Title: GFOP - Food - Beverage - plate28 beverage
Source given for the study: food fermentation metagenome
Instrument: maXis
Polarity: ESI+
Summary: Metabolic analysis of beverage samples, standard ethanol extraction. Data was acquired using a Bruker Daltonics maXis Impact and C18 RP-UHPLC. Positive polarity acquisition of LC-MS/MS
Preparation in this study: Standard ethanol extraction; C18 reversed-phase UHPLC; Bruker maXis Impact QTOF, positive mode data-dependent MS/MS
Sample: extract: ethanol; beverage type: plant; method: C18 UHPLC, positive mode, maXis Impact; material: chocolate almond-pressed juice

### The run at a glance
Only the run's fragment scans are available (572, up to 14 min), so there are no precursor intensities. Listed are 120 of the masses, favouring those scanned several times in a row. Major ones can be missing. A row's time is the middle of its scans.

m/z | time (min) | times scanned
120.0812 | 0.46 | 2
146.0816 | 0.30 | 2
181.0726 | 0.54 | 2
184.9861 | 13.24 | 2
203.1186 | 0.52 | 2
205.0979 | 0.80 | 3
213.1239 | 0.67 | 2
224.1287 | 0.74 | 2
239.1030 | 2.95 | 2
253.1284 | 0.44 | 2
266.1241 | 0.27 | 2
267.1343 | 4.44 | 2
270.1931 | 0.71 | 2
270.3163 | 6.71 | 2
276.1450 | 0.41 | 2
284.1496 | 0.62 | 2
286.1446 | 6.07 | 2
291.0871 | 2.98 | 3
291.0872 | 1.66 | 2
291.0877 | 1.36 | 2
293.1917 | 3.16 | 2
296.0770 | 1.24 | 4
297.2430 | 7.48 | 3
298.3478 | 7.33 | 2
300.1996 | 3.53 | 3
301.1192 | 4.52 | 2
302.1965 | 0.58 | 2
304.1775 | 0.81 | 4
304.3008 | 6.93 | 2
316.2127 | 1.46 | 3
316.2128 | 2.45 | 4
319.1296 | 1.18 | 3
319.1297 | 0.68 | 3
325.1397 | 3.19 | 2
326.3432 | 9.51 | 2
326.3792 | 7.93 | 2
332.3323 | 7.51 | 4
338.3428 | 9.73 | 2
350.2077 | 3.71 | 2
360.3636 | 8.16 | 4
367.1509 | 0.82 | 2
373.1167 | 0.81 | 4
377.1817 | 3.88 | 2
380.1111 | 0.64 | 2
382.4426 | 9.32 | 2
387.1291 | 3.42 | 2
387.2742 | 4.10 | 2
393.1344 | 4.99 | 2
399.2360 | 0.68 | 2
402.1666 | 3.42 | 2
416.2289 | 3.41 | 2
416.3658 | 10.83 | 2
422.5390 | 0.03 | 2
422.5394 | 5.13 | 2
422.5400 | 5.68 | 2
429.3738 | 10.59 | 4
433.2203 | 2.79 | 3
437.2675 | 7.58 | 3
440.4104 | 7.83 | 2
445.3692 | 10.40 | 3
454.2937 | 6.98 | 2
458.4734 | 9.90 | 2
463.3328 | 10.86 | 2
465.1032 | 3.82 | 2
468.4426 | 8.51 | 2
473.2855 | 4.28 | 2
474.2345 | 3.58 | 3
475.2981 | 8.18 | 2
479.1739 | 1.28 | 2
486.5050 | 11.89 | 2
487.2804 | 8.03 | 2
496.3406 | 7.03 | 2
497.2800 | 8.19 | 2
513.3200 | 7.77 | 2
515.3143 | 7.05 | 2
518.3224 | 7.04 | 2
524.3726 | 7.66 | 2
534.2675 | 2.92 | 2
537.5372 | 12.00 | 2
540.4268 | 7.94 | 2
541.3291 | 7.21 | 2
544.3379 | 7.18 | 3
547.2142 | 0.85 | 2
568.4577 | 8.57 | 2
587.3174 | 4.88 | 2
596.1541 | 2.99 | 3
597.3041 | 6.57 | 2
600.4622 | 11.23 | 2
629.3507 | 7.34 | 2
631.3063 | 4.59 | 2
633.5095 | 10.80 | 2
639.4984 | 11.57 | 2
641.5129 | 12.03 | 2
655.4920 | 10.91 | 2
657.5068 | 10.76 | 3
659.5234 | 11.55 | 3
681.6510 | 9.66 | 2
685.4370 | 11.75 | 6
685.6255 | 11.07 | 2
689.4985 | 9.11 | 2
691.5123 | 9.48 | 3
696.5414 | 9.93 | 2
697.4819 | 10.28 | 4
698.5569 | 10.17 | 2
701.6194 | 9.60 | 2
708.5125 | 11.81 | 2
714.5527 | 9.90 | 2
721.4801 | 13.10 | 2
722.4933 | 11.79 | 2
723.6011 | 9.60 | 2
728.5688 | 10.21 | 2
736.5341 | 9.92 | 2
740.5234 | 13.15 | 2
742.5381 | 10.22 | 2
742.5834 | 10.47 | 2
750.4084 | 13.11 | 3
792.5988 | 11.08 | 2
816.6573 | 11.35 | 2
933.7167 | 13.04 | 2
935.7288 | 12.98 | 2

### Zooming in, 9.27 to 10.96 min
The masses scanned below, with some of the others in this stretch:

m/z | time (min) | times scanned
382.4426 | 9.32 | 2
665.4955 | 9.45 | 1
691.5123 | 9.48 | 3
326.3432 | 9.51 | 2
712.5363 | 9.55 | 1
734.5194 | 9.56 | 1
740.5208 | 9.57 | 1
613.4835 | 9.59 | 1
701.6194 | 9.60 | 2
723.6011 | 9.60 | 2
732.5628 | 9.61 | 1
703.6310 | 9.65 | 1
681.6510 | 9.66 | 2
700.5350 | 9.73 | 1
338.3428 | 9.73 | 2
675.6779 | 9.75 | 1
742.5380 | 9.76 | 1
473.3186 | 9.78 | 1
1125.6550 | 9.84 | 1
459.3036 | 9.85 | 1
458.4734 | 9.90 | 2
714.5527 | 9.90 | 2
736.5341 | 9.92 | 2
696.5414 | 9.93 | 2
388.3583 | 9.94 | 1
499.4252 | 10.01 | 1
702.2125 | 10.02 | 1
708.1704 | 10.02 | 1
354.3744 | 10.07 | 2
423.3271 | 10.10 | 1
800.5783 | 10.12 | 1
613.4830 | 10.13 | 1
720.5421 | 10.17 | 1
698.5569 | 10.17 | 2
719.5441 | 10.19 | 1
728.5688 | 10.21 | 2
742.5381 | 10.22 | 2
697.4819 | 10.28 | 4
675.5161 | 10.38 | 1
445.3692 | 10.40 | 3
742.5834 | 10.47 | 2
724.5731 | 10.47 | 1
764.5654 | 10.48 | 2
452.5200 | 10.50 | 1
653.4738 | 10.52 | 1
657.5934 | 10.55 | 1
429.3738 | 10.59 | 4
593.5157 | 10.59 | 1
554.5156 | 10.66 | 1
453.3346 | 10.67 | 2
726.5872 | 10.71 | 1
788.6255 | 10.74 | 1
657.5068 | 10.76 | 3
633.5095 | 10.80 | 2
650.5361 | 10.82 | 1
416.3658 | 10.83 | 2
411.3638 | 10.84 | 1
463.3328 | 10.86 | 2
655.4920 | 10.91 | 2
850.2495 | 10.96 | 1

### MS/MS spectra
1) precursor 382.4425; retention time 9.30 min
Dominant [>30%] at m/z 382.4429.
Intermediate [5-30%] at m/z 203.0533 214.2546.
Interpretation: Ion formula probably C26H56N+.

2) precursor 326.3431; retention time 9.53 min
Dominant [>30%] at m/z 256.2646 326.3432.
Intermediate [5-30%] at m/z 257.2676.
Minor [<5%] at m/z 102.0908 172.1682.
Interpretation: Candidate ion formulas, none certain: C21H44NO+, score 0.72. If right, neutral C21H43NO, [M+H]+. If C21H44NO+: assigned ions: 256.2646 C16H34NO+, 102.0908 C5H12NO+.

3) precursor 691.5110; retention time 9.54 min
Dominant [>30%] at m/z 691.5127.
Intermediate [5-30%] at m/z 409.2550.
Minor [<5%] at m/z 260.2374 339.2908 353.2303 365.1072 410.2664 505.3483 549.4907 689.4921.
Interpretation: Ion formula probably C39H72NaO8+. A better scan would help confirm this.

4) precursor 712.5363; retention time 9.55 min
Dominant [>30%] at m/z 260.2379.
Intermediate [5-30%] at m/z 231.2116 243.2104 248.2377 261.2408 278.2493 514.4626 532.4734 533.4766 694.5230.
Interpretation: A weak lead: HexCer 34:3;O3, C40H73NO9, [M+H]+.
Annotated peaks: 231.2116 = C17H27+; 243.2104 = C18H27+; 248.2377 = C17H30N+; 260.2379 = C18H30N+; 278.2493 = C18H32NO+; 514.4626 = C34H60NO2+; 532.4734 = C34H62NO3+

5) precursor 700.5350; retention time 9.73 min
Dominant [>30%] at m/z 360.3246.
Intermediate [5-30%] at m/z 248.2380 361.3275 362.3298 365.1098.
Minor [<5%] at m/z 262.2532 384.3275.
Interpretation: Likely formula C39H73NO9 ([M+H]+, ion C39H74NO9+). Class: Sphingolipids.
Annotated peaks: 248.2380 = C17H30N+; 262.2532 = C18H32N+; 384.3275 = C26H42NO+

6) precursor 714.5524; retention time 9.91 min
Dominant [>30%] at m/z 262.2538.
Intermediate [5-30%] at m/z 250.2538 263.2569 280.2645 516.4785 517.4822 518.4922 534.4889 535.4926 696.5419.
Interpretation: A weak lead: HexCer 34:2;O3, C40H75NO9, [M+H]+.
Annotated peaks: 250.2538 = C17H32N+; 262.2538 = C18H32N+; 280.2645 = C18H34NO+; 516.4785 = C34H62NO2+; 534.4889 = C34H64NO3+; 696.5419 = C40H74NO8+

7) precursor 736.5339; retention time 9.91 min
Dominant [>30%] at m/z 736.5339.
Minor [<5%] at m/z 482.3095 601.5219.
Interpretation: Appears at about the same time as scan 6, and together they fit one molecule, C40H75NO9, as [M+H]+ there and [M+Na]+ here. That would make the ion C40H75NNaO9+.
Annotated peaks: 482.3095 = C24H45NNaO7+; 601.5219 = C39H69O4+; 736.5339 = C40H75NNaO9+ (precursor)

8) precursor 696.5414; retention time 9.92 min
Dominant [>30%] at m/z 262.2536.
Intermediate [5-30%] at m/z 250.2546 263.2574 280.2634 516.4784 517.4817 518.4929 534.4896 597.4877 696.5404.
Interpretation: Comes out with scan 6, and together they fit one molecule, C40H75NO9, as [M+H]+ there and [M+H-H2O]+ here. The ion is then C40H74NO8+.
Annotated peaks: 250.2546 = C17H32N+; 262.2536 = C18H32N+; 280.2634 = C18H34NO+; 516.4784 = C34H62NO2+; 518.4929 = C34H64NO2+; 534.4896 = C34H64NO3+; 597.4877 = C39H65O4+; 696.5404 = C40H74NO8+ (precursor)

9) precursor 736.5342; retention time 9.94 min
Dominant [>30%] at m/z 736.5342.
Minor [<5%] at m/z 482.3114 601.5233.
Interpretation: Elutes with scan 6, and together they fit one molecule, C40H75NO9, as [M+H]+ there and [M+Na]+ here. So this ion is probably C40H75NNaO9+.
Annotated peaks: 601.5233 = C39H69O4+; 736.5342 = C40H75NNaO9+ (precursor)

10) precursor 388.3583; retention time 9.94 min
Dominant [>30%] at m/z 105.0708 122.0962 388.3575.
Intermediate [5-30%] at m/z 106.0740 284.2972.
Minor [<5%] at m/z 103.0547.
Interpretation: Tentatively N-(2-phenylethyl)octadecanamide, CCCCCCCCCCCCCCCCCC(=O)NCCc1ccccc1 or a related isomer (C26H45NO, [M+H]+). This structure is predicted, not taken from a compound database. Class: Fatty Acyls.
Annotated peaks: 103.0547 = C8H7+; 105.0708 = C8H9+; 122.0962 = C8H12N+; 388.3575 = C26H46NO+ (precursor)

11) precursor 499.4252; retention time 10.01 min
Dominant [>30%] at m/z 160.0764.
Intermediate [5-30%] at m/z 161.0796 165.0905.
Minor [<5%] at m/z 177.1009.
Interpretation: [M+H]+ of C32H54N2O2; probably N-behenoyl-5-hydroxytryptamide, CCCCCCCCCCCCCCCCCCCCCC(=O)NCCc1c[nH]c2ccc(O)cc12 or a near isomer. Class: Indoles and derivatives.
Annotated peaks: 160.0764 = C10H10NO+

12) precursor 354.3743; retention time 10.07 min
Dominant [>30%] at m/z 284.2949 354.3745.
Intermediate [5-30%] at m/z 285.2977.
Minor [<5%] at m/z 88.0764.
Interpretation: Likely formula C23H47NO ([M+H]+, ion C23H48NO+). Class: Fatty Acyls.
Annotated peaks: 88.0764 = C4H10NO+; 284.2949 = C18H38NO+; 354.3745 = C23H48NO+ (precursor)

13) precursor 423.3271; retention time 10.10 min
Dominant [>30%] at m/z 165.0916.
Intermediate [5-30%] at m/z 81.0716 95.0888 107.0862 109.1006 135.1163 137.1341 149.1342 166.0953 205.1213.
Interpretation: Ion formula probably C29H43O2+. This spectrum alone may not be enough to confirm it.
Annotated peaks: 107.0862 = C8H11+; 109.1006 = C8H13+; 135.1163 = C10H15+; 165.0916 = C10H13O2+

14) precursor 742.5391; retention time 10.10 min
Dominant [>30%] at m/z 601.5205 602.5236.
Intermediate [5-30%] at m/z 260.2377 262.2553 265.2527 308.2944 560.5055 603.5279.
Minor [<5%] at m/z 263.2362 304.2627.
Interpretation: PE 36:3, C41H76NO8P, [M+H]+; phosphatidylethanolamine by its class-specific fragments.
Annotated peaks: 260.2377 = C18H30N+; 265.2527 = C18H33O+; 308.2944 = C20H38NO+; 560.5055 = C36H66NO3+; 601.5205 = C39H69O4+

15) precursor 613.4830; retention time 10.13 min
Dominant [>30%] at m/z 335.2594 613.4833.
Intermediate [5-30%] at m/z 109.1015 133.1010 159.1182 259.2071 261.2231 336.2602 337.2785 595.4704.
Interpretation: Likely formula C39H64O5 ([M+H]+, ion C39H65O5+). Class: Glycerolipids.
Annotated peaks: 109.1015 = C8H13+; 133.1010 = C10H13+; 159.1182 = C12H15+; 259.2071 = C18H27O+; 261.2231 = C18H29O+; 335.2594 = C21H35O3+; 613.4833 = C39H65O5+ (precursor)

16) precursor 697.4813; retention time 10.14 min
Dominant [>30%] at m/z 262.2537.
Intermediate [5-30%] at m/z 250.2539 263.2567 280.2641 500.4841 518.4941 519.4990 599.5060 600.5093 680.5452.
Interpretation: Composition C39H70O8P+; not identified further. A better scan would help confirm this. Some main peaks are unassigned, so the spectrum may be mixed.

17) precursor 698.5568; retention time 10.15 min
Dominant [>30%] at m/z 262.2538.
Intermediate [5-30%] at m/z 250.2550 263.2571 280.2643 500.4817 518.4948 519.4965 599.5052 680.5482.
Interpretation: Likely formula C40H75NO8 ([M+H]+, ion C40H76NO8+).
Annotated peaks: 262.2538 = C18H32N+; 280.2643 = C18H34NO+; 518.4948 = C34H64NO2+; 599.5052 = C39H67O4+; 680.5482 = C40H74NO7+

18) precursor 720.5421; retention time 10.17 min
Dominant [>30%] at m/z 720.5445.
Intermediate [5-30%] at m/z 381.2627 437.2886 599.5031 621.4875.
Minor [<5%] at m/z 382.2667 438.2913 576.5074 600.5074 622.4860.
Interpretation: [M+Na]+ of HexCer 34:2;O2, C40H75NO8. Another ion of the same compound would help confirm this.
Annotated peaks: 381.2627 = C20H38NaO5+; 437.2886 = C23H42NaO6+; 720.5445 = C40H75NNaO8+ (precursor)

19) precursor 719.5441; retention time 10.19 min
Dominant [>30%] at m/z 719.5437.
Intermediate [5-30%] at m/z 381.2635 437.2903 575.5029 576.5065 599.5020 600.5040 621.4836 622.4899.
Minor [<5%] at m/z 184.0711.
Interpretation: No confident match or formula.

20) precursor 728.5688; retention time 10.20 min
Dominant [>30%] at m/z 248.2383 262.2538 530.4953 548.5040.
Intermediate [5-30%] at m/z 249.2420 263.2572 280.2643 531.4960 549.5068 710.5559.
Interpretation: Likely formula C41H77NO9 ([M+H]+, ion C41H78NO9+). Class: Sphingolipids.
Annotated peaks: 248.2383 = C17H30N+; 262.2538 = C18H32N+; 280.2643 = C18H34NO+; 530.4953 = C35H64NO2+; 548.5040 = C35H66NO3+; 710.5559 = C41H76NO8+

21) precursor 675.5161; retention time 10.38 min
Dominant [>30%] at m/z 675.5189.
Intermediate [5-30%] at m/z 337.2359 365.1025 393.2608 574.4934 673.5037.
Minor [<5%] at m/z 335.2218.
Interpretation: Composition C39H72NaO7+; not identified further.

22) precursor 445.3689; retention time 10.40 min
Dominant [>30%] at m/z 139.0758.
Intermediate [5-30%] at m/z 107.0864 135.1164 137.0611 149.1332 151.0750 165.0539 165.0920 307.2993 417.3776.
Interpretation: Ion formula probably C29H49O3+. This spectrum alone may not be enough to confirm it.
Annotated peaks: 107.0864 = C8H11+; 135.1164 = C10H15+; 137.0611 = C8H9O2+; 139.0758 = C8H11O2+; 149.1332 = C11H17+; 151.0750 = C9H11O2+; 165.0920 = C10H13O2+; 307.2993 = C21H39O+

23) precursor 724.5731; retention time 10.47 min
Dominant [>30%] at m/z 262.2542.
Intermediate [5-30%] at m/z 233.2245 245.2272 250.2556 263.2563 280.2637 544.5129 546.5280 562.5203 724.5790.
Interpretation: A weak lead: HexCer 36:3;O2, C42H77NO8, [M+H]+.
Annotated peaks: 245.2272 = C18H29+; 262.2542 = C18H32N+; 280.2637 = C18H34NO+; 544.5129 = C36H66NO2+; 546.5280 = C36H68NO2+; 562.5203 = C36H68NO3+; 724.5790 = C42H78NO8+ (precursor)

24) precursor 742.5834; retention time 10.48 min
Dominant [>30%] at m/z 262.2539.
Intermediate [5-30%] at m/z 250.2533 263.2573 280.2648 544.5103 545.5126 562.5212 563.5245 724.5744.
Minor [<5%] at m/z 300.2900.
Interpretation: Likely formula C42H79NO9 ([M+H]+, ion C42H80NO9+).
Annotated peaks: 250.2533 = C17H32N+; 262.2539 = C18H32N+; 280.2648 = C18H34NO+; 300.2900 = C18H38NO2+; 544.5103 = C36H66NO2+; 562.5212 = C36H68NO3+; 724.5744 = C42H78NO8+

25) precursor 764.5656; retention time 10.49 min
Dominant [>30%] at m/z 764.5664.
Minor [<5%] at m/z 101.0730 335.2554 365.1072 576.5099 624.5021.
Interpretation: Comes out with scan 24, and the two masses fit one molecule, C42H79NO9, as [M+H]+ there and [M+Na]+ here. The ion is then C42H79NNaO9+.

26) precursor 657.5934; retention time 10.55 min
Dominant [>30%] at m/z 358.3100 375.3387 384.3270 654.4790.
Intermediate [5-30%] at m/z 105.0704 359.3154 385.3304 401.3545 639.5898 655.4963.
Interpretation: Ion formula probably C42H77N2O3+.
Annotated peaks: 105.0704 = C8H9+; 358.3100 = C24H40NO+; 375.3387 = C24H43N2O+; 384.3270 = C26H42NO+; 401.3545 = C26H45N2O+

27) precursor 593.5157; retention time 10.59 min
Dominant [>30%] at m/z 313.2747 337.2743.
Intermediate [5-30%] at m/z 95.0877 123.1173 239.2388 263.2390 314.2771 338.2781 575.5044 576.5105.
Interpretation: Ion formula probably C37H69O5+.
Annotated peaks: 123.1173 = C9H15+; 239.2388 = C16H31O+; 263.2390 = C18H31O+; 313.2747 = C19H37O3+; 337.2743 = C21H37O3+; 575.5044 = C37H67O4+

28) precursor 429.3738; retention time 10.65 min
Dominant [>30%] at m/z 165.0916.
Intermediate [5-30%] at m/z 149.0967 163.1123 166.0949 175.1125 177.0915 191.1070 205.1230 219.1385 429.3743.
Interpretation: Composition C29H49O2+; not identified further. Class: Prenol lipids.
Annotated peaks: 149.0967 = C10H13O+; 163.1123 = C11H15O+; 165.0916 = C10H13O2+; 175.1125 = C12H15O+; 177.0915 = C11H13O2+; 191.1070 = C12H15O2+; 205.1230 = C13H17O2+; 219.1385 = C14H19O2+; 429.3743 = C29H49O2+ (precursor)

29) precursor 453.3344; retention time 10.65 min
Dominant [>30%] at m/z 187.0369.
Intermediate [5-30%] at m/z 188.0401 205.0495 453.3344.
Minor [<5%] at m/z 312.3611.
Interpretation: Ion formula probably C28H46NaO3+.
Ranked candidates for C28H46O3 [M+Na]+: Cc1c(O)cc2c(c1C=O)OC(C)(CCCC(C)CCCC(C)CCCC(C)C)CC2 11%; Cc1cc(O)c(C=O)c2c1OC(C)(CCCC(C)CCCC(C)CCCC(C)C)CC2 10%; CC(=O)c1c(O)ccc2c1OC(C)(CCCC(C)CCCC(C)CCCC(C)C)CC2 6%; CC(=O)c1cc2c(cc1O)OC(C)(CCCC(C)CCCC(C)CCCC(C)C)CC2 4%; none of these 69%
Annotated peaks: 187.0369 = C9H8NaO3+; 453.3344 = C28H46NaO3+ (precursor)

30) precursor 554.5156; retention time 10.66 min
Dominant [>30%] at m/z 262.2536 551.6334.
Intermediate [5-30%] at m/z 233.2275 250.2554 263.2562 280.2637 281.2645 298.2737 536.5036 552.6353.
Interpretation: A weak lead: Cer 34:1;O3, C34H67NO4, [M+H]+.
Annotated peaks: 233.2275 = C17H29+; 262.2536 = C18H32N+; 280.2637 = C18H34NO+; 298.2737 = C18H36NO2+; 536.5036 = C34H66NO3+

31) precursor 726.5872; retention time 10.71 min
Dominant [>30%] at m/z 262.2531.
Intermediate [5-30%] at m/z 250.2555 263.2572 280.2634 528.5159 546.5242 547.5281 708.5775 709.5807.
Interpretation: A weak lead: HexCer 36:2;O2, C42H79NO8, [M+H]+.
Annotated peaks: 262.2531 = C18H32N+; 280.2634 = C18H34NO+; 528.5159 = C36H66NO+; 546.5242 = C36H68NO2+; 708.5775 = C42H78NO7+

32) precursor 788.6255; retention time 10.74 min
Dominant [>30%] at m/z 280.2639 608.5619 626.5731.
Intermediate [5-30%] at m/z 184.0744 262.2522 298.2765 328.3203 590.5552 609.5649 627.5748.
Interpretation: A weak lead: HexCer 38:1;O4, C44H85NO10, [M+H]+.
Annotated peaks: 280.2639 = C18H34NO+; 590.5552 = C38H72NO3+; 608.5619 = C38H74NO4+; 626.5731 = C38H76NO5+; 627.5748 = C42H75O3+

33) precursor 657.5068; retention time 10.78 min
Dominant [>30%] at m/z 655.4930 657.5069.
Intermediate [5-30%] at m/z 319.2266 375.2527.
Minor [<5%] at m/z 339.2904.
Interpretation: Composition C39H70NaO6+; not identified further.

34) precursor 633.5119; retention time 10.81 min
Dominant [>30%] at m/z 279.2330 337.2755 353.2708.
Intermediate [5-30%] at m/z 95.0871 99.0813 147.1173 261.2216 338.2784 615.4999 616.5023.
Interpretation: Likely formula C39H68O6 ([M+H]+, ion C39H69O6+). Class: Glycerolipids.
Annotated peaks: 99.0813 = C6H11O+; 147.1173 = C11H15+; 261.2216 = C18H29O+; 279.2330 = C18H31O2+; 337.2755 = C21H37O3+; 353.2708 = C21H37O4+; 615.4999 = C39H67O5+

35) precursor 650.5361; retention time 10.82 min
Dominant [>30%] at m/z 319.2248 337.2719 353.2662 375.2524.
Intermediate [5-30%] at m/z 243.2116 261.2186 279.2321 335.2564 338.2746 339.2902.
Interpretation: Appears at about the same time as scan 34, and together they fit one molecule, C39H68O6, as [M+H]+ there and [M+NH4]+ here. The ion is then C39H72NO6+.

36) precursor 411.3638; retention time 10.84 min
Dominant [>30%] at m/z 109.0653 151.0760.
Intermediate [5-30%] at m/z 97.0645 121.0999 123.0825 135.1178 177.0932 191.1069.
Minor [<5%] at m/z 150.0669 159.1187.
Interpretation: Ion formula probably C29H47O+. This spectrum alone may not be enough to confirm it. Some main peaks are unassigned, so the spectrum may be mixed.

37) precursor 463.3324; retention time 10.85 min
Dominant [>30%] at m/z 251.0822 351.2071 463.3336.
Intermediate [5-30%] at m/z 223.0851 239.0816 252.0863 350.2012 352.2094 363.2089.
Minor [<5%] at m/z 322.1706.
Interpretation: Tentatively 1,4-bis(octylamino)anthracene-9,10-dione, CCCCCCCCNc1ccc(NCCCCCCCC)c2c1C(=O)c1ccccc1C2=O or a related isomer (C30H42N2O2, [M+H]+). Class: Anthracenes.
Ranked candidates for C30H42N2O2 [M+H]+: 1,4-bis(octylamino)anthracene-9,10-dione, CCCCCCCCNc1ccc(NCCCCCCCC)c2c1C(=O)c1ccccc1C2=O 26%; 1,4-bis(2-ethylhexylamino)anthracene-9,10-dione, CCCCC(CC)CNc1ccc(NCC(CC)CCCC)c2c1C(=O)c1ccccc1C2=O 26%; none of these 48%
Annotated peaks: 239.0816 = C14H11N2O2+; 251.0822 = C15H11N2O2+; 350.2012 = C22H26N2O2+•; 351.2071 = C22H27N2O2+; 363.2089 = C23H27N2O2+; 463.3336 = C30H43N2O2+ (precursor)

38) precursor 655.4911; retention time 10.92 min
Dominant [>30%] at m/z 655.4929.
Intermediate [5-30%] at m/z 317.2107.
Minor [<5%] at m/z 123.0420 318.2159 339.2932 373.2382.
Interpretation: Ion formula probably C39H68NaO6+.
Annotated peaks: 123.0420 = C5H8NaO2+; 373.2382 = C23H33O4+; 655.4929 = C39H68NaO6+ (precursor)

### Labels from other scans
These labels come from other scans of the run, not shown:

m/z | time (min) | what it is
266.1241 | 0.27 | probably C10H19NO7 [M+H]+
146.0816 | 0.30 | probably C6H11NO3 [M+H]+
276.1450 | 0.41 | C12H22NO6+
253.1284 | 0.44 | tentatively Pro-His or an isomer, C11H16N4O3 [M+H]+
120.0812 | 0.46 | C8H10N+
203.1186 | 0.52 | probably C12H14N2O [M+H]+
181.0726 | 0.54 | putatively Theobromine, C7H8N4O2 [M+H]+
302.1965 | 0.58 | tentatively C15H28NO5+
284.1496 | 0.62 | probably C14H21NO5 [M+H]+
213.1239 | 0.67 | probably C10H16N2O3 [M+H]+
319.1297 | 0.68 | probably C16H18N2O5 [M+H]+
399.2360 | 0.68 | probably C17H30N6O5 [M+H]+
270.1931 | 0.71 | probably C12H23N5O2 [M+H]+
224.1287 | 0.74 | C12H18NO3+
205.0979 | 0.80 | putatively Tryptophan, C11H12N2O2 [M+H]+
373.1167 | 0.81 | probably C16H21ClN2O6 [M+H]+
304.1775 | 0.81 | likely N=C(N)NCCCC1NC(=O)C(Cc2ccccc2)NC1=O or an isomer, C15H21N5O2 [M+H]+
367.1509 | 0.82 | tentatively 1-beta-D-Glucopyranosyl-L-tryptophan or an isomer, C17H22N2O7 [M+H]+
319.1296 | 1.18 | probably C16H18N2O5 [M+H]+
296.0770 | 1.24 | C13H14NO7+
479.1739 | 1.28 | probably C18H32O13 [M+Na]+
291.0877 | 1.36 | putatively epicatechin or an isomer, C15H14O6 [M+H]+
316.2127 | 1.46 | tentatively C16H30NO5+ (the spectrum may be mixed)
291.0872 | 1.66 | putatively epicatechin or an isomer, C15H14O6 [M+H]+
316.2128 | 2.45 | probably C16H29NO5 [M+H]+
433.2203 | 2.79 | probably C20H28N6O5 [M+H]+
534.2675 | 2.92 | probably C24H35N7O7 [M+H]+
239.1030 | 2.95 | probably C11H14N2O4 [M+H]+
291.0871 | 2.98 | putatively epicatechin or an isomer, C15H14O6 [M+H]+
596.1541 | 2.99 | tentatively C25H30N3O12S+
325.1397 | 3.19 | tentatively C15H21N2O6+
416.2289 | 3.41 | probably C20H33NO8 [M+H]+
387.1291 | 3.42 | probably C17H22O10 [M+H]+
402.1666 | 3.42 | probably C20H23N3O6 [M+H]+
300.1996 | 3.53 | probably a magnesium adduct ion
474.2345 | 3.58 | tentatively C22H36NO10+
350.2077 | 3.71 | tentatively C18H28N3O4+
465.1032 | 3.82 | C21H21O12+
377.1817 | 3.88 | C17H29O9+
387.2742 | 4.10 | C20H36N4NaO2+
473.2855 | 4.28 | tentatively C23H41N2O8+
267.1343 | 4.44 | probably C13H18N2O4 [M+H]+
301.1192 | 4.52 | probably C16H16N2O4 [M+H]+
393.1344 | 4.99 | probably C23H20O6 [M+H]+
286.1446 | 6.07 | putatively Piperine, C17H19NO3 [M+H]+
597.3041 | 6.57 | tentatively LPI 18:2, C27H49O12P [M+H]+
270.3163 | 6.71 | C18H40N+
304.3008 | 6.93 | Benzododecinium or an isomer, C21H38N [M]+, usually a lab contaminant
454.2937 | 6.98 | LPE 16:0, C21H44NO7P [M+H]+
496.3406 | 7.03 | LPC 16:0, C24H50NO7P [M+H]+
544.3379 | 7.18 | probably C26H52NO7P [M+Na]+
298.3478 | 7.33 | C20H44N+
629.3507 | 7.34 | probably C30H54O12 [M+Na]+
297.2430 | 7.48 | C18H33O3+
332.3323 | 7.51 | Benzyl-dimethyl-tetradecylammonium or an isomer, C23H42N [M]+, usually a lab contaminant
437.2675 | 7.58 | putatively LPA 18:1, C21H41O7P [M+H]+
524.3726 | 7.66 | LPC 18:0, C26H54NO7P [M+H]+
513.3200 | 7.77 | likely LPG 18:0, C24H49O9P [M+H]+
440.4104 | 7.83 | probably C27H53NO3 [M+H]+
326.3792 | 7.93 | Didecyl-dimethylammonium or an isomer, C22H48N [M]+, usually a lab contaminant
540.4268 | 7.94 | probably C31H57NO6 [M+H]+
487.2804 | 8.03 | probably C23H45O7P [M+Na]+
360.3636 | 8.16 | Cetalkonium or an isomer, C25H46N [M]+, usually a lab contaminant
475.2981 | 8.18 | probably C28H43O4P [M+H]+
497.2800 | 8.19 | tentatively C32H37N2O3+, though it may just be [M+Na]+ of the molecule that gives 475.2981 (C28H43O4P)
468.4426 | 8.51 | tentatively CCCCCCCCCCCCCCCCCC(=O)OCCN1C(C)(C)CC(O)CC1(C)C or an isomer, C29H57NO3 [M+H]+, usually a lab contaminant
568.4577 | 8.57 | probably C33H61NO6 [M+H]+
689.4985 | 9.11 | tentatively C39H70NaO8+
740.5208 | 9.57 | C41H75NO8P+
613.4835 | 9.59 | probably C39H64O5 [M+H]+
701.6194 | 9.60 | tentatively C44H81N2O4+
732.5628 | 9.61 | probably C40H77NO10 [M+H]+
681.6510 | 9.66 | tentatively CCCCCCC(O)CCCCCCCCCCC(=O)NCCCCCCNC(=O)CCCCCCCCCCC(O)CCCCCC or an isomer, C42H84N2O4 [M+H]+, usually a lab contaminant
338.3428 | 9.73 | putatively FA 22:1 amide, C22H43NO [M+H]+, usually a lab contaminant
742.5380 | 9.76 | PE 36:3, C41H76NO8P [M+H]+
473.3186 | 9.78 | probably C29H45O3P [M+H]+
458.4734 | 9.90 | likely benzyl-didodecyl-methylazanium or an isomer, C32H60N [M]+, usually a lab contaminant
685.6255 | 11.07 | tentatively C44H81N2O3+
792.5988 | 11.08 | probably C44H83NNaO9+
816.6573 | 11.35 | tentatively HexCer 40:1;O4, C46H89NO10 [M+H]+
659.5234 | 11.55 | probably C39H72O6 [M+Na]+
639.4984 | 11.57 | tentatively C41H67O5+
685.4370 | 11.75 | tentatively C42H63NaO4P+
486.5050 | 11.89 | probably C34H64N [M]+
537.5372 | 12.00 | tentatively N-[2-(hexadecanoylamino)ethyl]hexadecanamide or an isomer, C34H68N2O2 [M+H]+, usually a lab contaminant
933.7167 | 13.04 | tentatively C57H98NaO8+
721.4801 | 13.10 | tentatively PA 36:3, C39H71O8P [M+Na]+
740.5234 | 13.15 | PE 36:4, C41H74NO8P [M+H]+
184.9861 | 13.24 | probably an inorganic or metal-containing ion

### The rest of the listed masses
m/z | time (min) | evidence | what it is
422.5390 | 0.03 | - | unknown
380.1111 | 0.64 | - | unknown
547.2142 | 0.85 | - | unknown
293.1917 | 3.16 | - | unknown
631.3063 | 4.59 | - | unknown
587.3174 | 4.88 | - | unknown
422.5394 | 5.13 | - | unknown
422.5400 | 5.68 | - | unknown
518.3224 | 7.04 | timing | probably [M+Na]+ of the molecule that gives 496.3406 (LPC 16:0)
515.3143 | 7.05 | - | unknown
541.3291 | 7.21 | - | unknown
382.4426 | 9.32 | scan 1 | tentatively C26H56N+
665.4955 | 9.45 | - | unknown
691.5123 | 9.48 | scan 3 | tentatively C39H72NaO8+
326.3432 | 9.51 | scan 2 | unknown
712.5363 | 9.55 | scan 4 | tentatively HexCer 34:3;O3, C40H73NO9 [M+H]+
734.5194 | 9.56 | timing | probably [M+Na]+ of the molecule that gives 712.5363 (tentatively HexCer 34:3;O3)
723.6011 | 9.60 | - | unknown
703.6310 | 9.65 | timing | probably [M+Na]+ of the molecule that gives 681.6510 (C42H84N2O4), usually a lab contaminant
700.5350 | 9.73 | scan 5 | probably C39H73NO9 [M+H]+
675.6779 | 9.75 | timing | probably [2M+H]+ of the molecule that gives 338.3428 (putatively FA 22:1 amide), usually a lab contaminant
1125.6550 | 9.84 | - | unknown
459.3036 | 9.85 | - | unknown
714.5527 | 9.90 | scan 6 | tentatively HexCer 34:2;O3, C40H75NO9 [M+H]+
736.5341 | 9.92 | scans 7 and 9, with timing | probably [M+Na]+ of the molecule that gives 714.5527 (tentatively HexCer 34:2;O3)
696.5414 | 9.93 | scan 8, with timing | probably [M+H-H2O]+ of the molecule that gives 714.5527 (tentatively HexCer 34:2;O3)
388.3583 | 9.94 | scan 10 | tentatively N-(2-phenylethyl)octadecanamide or an isomer, C26H45NO [M+H]+
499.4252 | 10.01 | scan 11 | likely N-behenoyl-5-hydroxytryptamide or an isomer, C32H54N2O2 [M+H]+
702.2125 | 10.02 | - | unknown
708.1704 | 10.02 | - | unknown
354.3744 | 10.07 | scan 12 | probably C23H47NO [M+H]+
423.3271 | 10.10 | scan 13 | tentatively C29H43O2+
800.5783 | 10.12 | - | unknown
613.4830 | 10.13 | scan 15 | probably C39H64O5 [M+H]+
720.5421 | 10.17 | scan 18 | likely HexCer 34:2;O2, C40H75NO8 [M+Na]+
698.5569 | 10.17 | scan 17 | probably C40H75NO8 [M+H]+
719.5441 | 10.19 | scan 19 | unknown
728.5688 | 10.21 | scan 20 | probably C41H77NO9 [M+H]+
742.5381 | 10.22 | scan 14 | PE 36:3, C41H76NO8P [M+H]+
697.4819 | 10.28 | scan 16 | probably C39H70O8P+ (the spectrum may be mixed)
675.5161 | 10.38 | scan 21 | probably C39H72NaO7+
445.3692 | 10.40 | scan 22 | tentatively C29H49O3+
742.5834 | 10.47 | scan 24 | probably C42H79NO9 [M+H]+
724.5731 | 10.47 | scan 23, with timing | tentatively HexCer 36:3;O2, C42H77NO8 [M+H]+, though it may just be [M+H-H2O]+ of the molecule that gives 742.5834 (C42H79NO9)
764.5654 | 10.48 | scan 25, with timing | probably [M+Na]+ of the molecule that gives 742.5834 (C42H79NO9)
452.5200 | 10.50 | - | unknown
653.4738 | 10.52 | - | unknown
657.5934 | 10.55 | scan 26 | tentatively C42H77N2O3+
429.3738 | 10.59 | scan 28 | C29H49O2+
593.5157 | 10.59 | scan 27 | tentatively C37H69O5+
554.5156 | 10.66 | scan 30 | tentatively Cer 34:1;O3, C34H67NO4 [M+H]+
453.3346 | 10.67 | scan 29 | tentatively C28H46NaO3+
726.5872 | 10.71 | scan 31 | tentatively HexCer 36:2;O2, C42H79NO8 [M+H]+
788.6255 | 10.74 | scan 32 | tentatively HexCer 38:1;O4, C44H85NO10 [M+H]+
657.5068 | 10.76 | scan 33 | probably C39H70NaO6+
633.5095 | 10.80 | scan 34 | probably C39H68O6 [M+H]+
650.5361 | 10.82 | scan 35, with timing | probably [M+NH4]+ of the molecule that gives 633.5095 (C39H68O6)
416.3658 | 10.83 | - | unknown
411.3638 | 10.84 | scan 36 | tentatively C29H47O+ (the spectrum may be mixed)
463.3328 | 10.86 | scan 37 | tentatively 1,4-bis(octylamino)anthracene-9,10-dione or an isomer, C30H42N2O2 [M+H]+, usually a lab contaminant
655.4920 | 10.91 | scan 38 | tentatively C39H68NaO6+
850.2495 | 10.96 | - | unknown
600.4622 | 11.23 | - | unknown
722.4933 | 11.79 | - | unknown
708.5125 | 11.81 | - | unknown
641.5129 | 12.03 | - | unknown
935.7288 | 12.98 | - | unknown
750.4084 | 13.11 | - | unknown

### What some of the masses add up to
- At 7.03 min, 2 masses probably come from one molecule, LPC 16:0 (C24H50NO7P): 496.3406 [M+H]+ and 518.3224 [M+Na]+.
- At 9.55 min, 2 masses probably come from one molecule, tentatively HexCer 34:3;O3 (C40H73NO9): 712.5363 [M+H]+ and 734.5194 [M+Na]+.
- At 9.66 min, 2 masses probably come from one molecule, tentatively CCCCCCC(O)CCCCCCCCCCC(=O)NCCCCCCNC(=O)CCCCCCCCCCC(O)CCCCCC or an isomer (C42H84N2O4), usually a lab contaminant: 681.6510 [M+H]+ and 703.6310 [M+Na]+.
- At 9.73 min, 2 masses probably come from one molecule, putatively FA 22:1 amide (C22H43NO), usually a lab contaminant: 338.3428 [M+H]+ and 675.6779 [2M+H]+.
- At 9.90 min, 3 masses probably come from one molecule, tentatively HexCer 34:2;O3 (C40H75NO9): 714.5527 [M+H]+, 736.5341 [M+Na]+ and 696.5414 [M+H-H2O]+.
- At 10.47 min, 2 masses probably come from one molecule, C42H79NO9: 742.5834 [M+H]+ and 764.5654 [M+Na]+.
- At 10.80 min, 2 masses probably come from one molecule, C39H68O6: 633.5095 [M+H]+ and 650.5361 [M+NH4]+.